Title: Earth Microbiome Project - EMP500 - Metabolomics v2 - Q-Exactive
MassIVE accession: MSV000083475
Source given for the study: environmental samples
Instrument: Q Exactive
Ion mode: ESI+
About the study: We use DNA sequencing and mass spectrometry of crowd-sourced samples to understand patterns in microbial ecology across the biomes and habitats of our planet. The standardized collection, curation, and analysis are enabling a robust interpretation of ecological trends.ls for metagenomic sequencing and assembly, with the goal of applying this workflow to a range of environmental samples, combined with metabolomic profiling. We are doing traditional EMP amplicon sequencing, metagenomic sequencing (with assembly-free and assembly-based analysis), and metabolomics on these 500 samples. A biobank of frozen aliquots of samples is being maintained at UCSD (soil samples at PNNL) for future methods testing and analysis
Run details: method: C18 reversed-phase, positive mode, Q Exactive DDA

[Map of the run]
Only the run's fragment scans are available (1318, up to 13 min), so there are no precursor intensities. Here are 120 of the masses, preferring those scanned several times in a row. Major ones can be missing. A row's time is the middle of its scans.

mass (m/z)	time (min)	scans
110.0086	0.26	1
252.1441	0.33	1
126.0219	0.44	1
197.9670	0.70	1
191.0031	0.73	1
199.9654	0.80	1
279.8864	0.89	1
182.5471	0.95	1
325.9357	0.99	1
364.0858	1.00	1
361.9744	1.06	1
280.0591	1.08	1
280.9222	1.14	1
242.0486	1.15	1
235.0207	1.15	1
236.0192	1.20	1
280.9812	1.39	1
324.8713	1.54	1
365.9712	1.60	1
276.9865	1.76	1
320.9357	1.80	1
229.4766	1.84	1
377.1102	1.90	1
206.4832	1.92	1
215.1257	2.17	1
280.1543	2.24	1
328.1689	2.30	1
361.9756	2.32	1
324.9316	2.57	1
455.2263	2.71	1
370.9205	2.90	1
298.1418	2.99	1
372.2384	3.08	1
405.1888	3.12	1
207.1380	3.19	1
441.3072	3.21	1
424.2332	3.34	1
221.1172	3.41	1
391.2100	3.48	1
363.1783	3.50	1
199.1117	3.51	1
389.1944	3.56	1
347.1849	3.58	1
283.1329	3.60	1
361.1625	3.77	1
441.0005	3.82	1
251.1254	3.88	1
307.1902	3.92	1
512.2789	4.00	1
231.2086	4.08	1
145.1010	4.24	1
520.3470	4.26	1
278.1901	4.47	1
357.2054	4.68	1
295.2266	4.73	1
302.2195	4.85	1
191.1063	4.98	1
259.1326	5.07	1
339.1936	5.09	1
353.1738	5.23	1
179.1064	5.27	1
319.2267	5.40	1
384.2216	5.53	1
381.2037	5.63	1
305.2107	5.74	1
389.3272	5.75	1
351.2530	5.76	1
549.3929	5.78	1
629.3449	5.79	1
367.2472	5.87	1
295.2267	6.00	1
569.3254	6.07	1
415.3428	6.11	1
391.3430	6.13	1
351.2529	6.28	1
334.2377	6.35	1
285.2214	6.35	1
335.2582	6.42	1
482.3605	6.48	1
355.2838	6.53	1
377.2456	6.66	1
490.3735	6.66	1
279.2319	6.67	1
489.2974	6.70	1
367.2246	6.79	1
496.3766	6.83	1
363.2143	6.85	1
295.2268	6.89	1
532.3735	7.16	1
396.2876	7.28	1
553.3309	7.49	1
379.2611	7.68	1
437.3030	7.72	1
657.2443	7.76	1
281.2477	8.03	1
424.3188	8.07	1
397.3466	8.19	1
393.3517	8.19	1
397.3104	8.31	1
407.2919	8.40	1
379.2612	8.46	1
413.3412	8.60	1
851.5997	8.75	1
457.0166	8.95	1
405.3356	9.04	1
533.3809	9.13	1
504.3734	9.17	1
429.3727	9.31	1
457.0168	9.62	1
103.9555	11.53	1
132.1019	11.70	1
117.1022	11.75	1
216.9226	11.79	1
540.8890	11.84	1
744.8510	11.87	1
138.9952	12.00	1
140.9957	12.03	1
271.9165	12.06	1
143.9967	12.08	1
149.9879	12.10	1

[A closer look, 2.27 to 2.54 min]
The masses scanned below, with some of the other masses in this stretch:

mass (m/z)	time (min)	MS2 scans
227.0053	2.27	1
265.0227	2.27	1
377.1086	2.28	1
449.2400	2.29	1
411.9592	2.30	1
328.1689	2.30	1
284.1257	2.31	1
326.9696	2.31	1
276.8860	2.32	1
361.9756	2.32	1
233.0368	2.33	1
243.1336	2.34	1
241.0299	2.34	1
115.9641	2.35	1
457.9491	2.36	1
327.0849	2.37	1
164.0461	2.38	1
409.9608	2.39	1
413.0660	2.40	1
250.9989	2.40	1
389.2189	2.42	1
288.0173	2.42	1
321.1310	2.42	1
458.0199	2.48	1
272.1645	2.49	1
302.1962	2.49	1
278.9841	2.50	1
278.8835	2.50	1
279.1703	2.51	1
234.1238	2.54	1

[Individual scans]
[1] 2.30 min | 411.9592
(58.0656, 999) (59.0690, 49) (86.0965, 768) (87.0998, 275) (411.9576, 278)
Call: Small ions: 86.0965 C5H12N+, 58.0656 C3H8N+. Commonly read as 86.0965 (leucine or isoleucine immonium), though other structures fit. No confident formula. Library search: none.

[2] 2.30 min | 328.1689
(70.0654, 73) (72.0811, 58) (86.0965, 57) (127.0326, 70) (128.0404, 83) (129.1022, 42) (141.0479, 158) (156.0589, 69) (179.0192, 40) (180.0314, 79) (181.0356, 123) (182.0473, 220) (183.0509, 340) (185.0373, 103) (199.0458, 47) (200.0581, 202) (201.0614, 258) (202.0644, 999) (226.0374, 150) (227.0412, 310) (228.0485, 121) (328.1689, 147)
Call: Small ions: 86.0965 C5H12N+, 72.0811 C4H10N+, 70.0654 C4H8N+. No confident formula. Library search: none.

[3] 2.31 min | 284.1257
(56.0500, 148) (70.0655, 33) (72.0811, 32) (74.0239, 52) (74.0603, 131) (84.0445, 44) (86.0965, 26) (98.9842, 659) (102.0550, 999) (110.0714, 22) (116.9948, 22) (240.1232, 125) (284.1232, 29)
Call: Likely formula C10H22NO6P ([M+H]+, ion C10H23NO6P+). Estimated probability 0.76.
Peak assignments:
- 56.0500 C3H6N+
- 74.0239 C2H4NO2+
- 74.0603 C3H8NO+
- 84.0445 C4H6NO+
- 98.9842 H4O4P+
- 102.0550 C4H8NO2+
- 284.1232 C10H23NO6P+ precursor
Chance of each structure for C10H22NO6P [M+H]+:
- CCCCCCOP(=O)(O)OCCC(N)C(=O)O (in silico): 0.15
- something else: 0.85

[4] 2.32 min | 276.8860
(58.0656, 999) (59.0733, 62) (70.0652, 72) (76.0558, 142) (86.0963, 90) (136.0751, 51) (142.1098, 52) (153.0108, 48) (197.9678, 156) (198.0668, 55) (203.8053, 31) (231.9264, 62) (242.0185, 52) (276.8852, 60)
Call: Small ions: 70.0652 C4H8N+, 58.0656 C3H8N+. No confident formula. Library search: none.

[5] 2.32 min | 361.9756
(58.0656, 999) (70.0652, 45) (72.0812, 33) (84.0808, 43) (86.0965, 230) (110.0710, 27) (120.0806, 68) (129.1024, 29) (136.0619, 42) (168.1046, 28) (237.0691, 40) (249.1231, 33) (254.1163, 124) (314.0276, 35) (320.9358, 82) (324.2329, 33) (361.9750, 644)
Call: Likely formula C13H17Br2NO ([M+H]+, ion C13H18Br2NO+). Estimated probability 0.77.
Peak assignments:
- 58.0656 C3H8N+
- 70.0652 C4H8N+
- 84.0808 C5H10N+
- 86.0965 C5H12N+
- 120.0806 C8H10N+
- 361.9750 C13H18Br2NO+ precursor

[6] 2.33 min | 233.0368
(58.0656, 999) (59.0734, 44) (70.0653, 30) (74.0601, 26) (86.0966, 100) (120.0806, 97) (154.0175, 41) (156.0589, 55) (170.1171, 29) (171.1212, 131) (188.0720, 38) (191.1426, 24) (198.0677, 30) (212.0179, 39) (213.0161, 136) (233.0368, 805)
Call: No confident formula. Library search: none.

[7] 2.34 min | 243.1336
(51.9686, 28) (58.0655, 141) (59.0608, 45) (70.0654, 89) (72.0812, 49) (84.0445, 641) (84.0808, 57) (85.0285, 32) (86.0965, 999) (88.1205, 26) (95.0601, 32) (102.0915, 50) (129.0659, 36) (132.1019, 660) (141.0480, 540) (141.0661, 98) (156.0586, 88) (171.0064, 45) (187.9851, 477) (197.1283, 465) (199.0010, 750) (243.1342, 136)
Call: Likely formula C11H18N2O4 ([M+H]+, ion C11H19N2O4+). Estimated probability 0.84. Class: Carboxylic acids and derivatives.
Peak assignments:
- 58.0655 C3H8N+
- 59.0608 C2H7N2+
- 70.0654 C4H8N+
- 72.0812 C4H10N+
- 84.0445 C4H6NO+
- 84.0808 C5H10N+
- 86.0965 C5H12N+
- 102.0915 C5H12NO+
- 132.1019 C6H14NO2+
- 141.0661 C6H9N2O2+
- 197.1283 C10H17N2O2+ (loss of CH2O2)
- 243.1342 C11H19N2O4+ precursor
Chance of each structure for C11H18N2O4 [M+H]+:
- Pyroglutamylleucine, CC(C)CC(NC(=O)C1CCC(=O)N1)C(=O)O: 0.11
- PyroglutamylIsoleucine, CCC(C)C(NC(=O)C1CCC(=O)N1)C(=O)O: 0.06
- something else: 0.83

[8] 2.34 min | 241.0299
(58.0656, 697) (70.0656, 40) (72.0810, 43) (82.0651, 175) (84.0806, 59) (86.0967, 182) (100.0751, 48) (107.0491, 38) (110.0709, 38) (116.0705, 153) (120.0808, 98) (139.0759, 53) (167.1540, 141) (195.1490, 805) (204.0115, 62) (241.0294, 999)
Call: No confident formula. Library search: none.

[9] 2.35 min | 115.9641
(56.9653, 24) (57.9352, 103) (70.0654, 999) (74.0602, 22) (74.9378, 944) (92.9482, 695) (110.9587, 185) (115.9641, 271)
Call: Reads as inorganic or metal-containing ion. Estimated probability 0.80.

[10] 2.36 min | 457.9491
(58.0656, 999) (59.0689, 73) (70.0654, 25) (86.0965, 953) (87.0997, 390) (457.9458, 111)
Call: Small ions: 86.0965 C5H12N+, 58.0656 C3H8N+. Commonly read as 86.0965 (leucine or isoleucine immonium), though other structures fit. No confident formula. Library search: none.

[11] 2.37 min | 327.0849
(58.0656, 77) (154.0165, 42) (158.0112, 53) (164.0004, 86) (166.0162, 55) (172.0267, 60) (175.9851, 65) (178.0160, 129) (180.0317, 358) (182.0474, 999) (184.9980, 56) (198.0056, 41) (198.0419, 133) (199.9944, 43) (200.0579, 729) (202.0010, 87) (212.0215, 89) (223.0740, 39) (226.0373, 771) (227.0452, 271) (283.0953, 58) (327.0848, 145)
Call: Losses from the precursor: C5H7NO3 to 198.0419. Small ions: 58.0656 C3H8N+. No confident formula. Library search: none.

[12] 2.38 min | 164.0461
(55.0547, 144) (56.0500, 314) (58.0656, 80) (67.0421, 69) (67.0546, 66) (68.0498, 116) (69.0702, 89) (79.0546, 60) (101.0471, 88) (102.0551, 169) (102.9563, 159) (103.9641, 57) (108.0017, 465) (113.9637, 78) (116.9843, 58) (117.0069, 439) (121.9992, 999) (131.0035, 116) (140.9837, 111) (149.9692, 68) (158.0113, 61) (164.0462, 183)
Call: Losses from the precursor: C3H6 to 121.9992. Small ions: 102.0551 C4H8NO2+, 69.0702 C5H9+, 68.0498 C4H6N+, 67.0546 C5H7+, 58.0656 C3H8N+, 56.0500 C3H6N+, 55.0547 C4H7+. No confident formula. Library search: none.

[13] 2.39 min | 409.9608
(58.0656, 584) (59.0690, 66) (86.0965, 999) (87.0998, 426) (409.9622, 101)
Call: Small ions: 86.0965 C5H12N+, 58.0656 C3H8N+. Commonly read as 86.0965 (leucine or isoleucine immonium), though other structures fit. No confident formula. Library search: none.

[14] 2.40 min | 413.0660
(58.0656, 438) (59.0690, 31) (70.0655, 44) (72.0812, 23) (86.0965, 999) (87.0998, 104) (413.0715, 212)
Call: Small ions: 86.0965 C5H12N+, 58.0656 C3H8N+. Commonly read as 86.0965 (leucine or isoleucine immonium), though other structures fit. Tentative formulas, best first: C16H17N2O9S+, score 0.20. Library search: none.

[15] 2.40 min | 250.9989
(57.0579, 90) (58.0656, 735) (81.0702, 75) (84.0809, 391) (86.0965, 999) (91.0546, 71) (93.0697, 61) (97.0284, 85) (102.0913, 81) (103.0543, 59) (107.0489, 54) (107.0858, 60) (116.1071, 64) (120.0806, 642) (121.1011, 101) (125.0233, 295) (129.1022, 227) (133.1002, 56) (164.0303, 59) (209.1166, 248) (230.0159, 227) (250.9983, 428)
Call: Small ions: 125.0233 C6H5O3+, 97.0284 C5H5O2+. No confident formula. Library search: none.

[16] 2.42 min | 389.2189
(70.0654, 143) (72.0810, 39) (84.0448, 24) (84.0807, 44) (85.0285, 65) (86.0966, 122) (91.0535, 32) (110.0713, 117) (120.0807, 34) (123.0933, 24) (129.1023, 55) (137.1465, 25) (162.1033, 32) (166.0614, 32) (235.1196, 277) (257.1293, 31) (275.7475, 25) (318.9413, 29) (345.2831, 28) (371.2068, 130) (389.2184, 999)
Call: Tentative formulas, best first: C20H29N4O4+, score 0.67. The first would be C20H28N4O4 as [M+H]+. Assuming C20H29N4O4+: assigned ions: 371.2068 C20H27N4O3+, 257.1293 C15H17N2O2+, 235.1196 C11H15N4O2+, 166.0614 C7H8N3O2+, 162.1033 C9H12N3+, 129.1023 C6H13N2O+, 120.0807 C8H10N+, 110.0713 C5H8N3+, 91.0535 C7H7+, 86.0966 C5H12N+, 85.0285 C4H5O2+, 84.0807 C5H10N+, 84.0448 C4H6NO+, 72.0810 C4H10N+, 70.0654 C4H8N+. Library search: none.

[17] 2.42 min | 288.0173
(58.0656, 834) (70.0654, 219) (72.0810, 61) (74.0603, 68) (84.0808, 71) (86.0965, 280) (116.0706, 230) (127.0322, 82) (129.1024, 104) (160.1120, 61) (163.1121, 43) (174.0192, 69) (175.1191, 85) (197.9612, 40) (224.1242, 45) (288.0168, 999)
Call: Ion formula probably C10H10NO7S+. The call may need more than this one scan.

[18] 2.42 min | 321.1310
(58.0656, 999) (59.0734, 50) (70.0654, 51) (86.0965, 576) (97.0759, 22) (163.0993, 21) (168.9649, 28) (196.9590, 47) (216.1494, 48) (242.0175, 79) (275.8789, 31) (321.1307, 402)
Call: Small ions: 86.0965 C5H12N+, 70.0654 C4H8N+, 58.0656 C3H8N+. Commonly read as 86.0965 (leucine or isoleucine immonium), though other structures fit. No confident formula. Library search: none.

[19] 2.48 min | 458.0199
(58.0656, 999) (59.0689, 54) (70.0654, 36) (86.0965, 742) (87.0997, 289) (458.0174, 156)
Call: Small ions: 86.0965 C5H12N+, 58.0656 C3H8N+. Commonly read as 86.0965 (leucine or isoleucine immonium), though other structures fit. Tentative formulas, best first: C16H12NO15+, score 0.77. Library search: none.

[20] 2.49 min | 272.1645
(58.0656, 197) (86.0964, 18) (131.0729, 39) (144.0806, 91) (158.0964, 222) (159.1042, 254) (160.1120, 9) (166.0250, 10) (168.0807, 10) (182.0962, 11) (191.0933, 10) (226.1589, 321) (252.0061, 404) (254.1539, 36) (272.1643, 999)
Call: Likely formula C17H21NO2 ([M+H]+, ion C17H22NO2+). Estimated probability 0.96.
Peak assignments:
- 58.0656 C3H8N+
- 86.0964 C5H12N+
- 144.0806 C10H10N+
- 158.0964 C11H12N+
- 159.1042 C11H13N+•
- 226.1589 C16H20N+ (loss of CH2O2)
- 254.1539 C17H20NO+ (loss of H2O)
- 272.1643 C17H22NO2+ precursor
Chance of each structure for C17H21NO2 [M+H]+:
- CCc1cccc2c3c([nH]c12)C(CC)(CC(=O)O)CC3: 0.10
- something else: 0.90

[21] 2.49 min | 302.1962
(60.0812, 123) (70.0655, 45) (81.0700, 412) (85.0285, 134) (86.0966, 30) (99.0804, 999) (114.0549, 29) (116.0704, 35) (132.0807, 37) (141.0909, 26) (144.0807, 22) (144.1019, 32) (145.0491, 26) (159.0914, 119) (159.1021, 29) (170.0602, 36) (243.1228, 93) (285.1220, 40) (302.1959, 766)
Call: Likely formula C15H27NO5 ([M+H]+, ion C15H28NO5+). Estimated probability 0.93.
Peak assignments:
- 60.0812 C3H10N+
- 70.0655 C4H8N+
- 81.0700 C6H9+
- 85.0285 C4H5O2+
- 99.0804 C6H11O+
- 243.1228 C12H19O5+ (loss of C3H9N)
- 302.1959 C15H28NO5+ precursor
Chance of each structure for C15H27NO5 [M+H]+:
- CC1CCCC(CC(=O)OC(CC(=O)[O-])C[N+](C)(C)C)O1 (in silico): 0.12
- CCC1CCC(CC(=O)OC(CC(=O)[O-])C[N+](C)(C)C)O1 (in silico): 0.03
- something else: 0.85

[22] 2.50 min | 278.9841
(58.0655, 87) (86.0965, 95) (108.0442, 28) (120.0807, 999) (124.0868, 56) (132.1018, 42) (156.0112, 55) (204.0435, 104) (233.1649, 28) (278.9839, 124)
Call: Small ions: 58.0655 C3H8N+. No confident formula. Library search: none.

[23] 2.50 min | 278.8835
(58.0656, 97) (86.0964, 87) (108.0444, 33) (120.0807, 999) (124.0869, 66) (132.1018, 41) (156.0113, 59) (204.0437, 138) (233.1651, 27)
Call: Small ions: 58.0656 C3H8N+. No confident formula. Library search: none.

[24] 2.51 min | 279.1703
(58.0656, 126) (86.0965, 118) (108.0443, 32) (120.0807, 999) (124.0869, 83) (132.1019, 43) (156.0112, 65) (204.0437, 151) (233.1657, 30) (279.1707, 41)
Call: Tentatively H-Phe-Leu-OH, CC(C)CC(NC(=O)C(N)Cc1ccccc1)C(=O)O or a related isomer (C15H22N2O3, [M+H]+). Estimated probability 0.52.
Peak assignments:
- 58.0656 C3H8N+
- 86.0965 C5H12N+
- 120.0807 C8H10N+
- 132.1019 C6H14NO2+
- 279.1707 C15H23N2O3+ precursor

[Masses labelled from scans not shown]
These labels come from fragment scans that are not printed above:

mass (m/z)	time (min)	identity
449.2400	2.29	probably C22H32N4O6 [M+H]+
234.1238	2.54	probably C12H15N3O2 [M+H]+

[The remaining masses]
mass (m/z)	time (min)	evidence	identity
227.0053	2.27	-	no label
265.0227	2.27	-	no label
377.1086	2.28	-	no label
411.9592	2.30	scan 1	no label
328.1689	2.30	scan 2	no label
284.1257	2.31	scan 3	probably C10H22NO6P [M+H]+
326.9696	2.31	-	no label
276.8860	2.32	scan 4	no label
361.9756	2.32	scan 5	probably C13H17Br2NO [M+H]+
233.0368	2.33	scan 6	no label
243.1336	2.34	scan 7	probably C11H18N2O4 [M+H]+
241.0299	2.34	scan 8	no label
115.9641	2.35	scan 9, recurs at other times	probably an inorganic or metal-containing ion (perhaps background, or a peak's tail)
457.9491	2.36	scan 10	no label
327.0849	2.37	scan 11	no label
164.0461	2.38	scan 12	no label
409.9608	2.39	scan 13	no label
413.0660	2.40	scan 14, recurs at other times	no label (perhaps background, or a peak's tail)
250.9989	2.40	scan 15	no label
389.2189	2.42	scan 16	no label
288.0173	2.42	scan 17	tentatively C10H10NO7S+
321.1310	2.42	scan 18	no label
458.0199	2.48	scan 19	no label
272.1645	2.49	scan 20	probably C17H21NO2 [M+H]+
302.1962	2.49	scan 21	probably C15H27NO5 [M+H]+
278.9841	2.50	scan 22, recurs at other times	no label (perhaps background, or a peak's tail)
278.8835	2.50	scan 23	no label
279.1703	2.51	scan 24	tentatively H-Phe-Leu-OH or an isomer, C15H22N2O3 [M+H]+